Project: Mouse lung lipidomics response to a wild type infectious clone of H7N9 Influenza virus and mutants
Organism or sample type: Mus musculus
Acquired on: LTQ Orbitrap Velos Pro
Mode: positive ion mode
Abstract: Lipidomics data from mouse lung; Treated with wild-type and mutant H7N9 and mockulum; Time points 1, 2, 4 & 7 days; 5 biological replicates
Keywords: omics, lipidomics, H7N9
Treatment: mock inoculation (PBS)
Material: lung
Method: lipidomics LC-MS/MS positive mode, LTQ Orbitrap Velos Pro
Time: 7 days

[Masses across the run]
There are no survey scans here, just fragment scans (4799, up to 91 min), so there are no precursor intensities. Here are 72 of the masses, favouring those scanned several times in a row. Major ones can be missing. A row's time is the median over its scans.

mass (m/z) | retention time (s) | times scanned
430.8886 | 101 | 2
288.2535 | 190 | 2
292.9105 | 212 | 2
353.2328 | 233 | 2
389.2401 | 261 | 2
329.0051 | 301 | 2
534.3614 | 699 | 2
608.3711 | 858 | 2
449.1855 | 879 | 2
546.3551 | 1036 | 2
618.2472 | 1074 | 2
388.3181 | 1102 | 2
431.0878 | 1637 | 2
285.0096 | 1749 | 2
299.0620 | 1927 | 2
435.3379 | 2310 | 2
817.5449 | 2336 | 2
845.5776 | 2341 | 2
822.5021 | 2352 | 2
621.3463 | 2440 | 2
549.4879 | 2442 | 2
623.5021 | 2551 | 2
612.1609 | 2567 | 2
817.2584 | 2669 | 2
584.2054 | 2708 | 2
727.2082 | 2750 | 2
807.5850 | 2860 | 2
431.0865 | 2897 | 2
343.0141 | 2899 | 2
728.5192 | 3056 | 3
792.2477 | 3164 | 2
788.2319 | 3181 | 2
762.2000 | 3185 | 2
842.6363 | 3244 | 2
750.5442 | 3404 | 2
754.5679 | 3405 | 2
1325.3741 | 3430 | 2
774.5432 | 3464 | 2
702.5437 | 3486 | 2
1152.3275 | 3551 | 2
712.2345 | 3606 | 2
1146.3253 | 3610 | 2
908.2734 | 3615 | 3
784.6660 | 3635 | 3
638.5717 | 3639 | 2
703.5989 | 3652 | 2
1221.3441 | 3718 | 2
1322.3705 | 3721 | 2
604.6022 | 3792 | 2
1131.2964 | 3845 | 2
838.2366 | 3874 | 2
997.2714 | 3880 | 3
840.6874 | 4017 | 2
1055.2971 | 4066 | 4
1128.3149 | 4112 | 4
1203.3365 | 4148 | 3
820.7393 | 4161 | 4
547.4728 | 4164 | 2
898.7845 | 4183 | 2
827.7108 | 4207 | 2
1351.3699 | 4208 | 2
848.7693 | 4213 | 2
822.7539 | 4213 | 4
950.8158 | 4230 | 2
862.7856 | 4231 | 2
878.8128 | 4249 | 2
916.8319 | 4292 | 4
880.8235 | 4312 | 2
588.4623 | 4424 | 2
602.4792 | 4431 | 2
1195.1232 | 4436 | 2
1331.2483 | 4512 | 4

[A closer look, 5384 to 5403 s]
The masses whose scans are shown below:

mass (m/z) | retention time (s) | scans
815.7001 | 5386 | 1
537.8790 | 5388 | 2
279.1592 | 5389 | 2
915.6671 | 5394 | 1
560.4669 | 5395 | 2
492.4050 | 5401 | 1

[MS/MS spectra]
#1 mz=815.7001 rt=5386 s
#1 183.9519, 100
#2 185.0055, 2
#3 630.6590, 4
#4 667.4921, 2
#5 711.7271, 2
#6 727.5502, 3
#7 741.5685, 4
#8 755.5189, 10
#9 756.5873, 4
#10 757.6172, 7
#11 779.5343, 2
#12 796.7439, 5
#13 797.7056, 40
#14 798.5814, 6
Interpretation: Best ion formula, uncertain: C47H96N2O6P+. Some main peaks are unassigned, so the spectrum may be mixed.

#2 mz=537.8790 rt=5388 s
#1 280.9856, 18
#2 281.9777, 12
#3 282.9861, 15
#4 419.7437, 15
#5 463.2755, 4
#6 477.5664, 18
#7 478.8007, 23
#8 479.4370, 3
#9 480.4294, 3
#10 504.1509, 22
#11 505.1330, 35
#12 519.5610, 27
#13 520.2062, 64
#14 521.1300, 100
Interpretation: Reads as inorganic or metal-containing ion. This scan alone may not settle the call. Confidence 0.78.

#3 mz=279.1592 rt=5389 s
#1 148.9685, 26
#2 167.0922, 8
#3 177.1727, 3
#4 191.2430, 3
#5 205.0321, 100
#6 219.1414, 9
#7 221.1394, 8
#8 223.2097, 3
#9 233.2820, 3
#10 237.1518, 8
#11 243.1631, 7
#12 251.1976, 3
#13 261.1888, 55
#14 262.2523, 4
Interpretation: Composition C16H23O4+; not identified further. This scan alone may not settle the call. Some main peaks are unassigned, so the spectrum may be mixed.

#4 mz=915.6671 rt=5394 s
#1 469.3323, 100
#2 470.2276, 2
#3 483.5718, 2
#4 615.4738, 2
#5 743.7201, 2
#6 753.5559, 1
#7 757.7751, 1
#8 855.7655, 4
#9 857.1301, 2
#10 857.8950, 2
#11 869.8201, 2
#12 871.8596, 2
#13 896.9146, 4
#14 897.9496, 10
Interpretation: Best ion formula, uncertain: C56H92NaO8+. This scan alone may not settle the call. Confidence 0.73.
Annotated peaks:
  m/z 469.3323 C30H45O4+

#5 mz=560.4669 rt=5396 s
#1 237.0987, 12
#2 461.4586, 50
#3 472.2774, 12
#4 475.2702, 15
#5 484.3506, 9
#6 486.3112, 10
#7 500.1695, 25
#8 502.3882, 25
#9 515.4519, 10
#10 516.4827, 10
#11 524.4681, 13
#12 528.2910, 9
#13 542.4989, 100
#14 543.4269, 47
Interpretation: Best ion formula, uncertain: C35H62NO4+. This scan alone may not settle the call.

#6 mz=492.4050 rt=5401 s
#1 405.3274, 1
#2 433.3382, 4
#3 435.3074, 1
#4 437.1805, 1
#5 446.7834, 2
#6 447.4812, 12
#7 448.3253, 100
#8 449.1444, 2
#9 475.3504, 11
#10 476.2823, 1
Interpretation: Best ion formula, uncertain: C30H54NO4+. This scan alone may not settle the call. Some main peaks are unassigned, so the spectrum may be mixed.

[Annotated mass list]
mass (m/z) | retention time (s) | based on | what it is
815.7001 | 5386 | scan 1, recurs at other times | tentatively C47H96N2O6P+ (the spectrum may be mixed) (perhaps background, or a peak's tail)
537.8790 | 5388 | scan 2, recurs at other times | probably an inorganic or metal-containing ion (perhaps background, or a peak's tail)
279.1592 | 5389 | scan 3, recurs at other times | probably C16H23O4+ (the spectrum may be mixed) (perhaps background, or a peak's tail)
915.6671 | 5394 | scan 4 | tentatively C56H92NaO8+
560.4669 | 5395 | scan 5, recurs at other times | tentatively C35H62NO4+ (perhaps background, or a peak's tail)
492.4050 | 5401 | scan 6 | tentatively C30H54NO4+ (the spectrum may be mixed)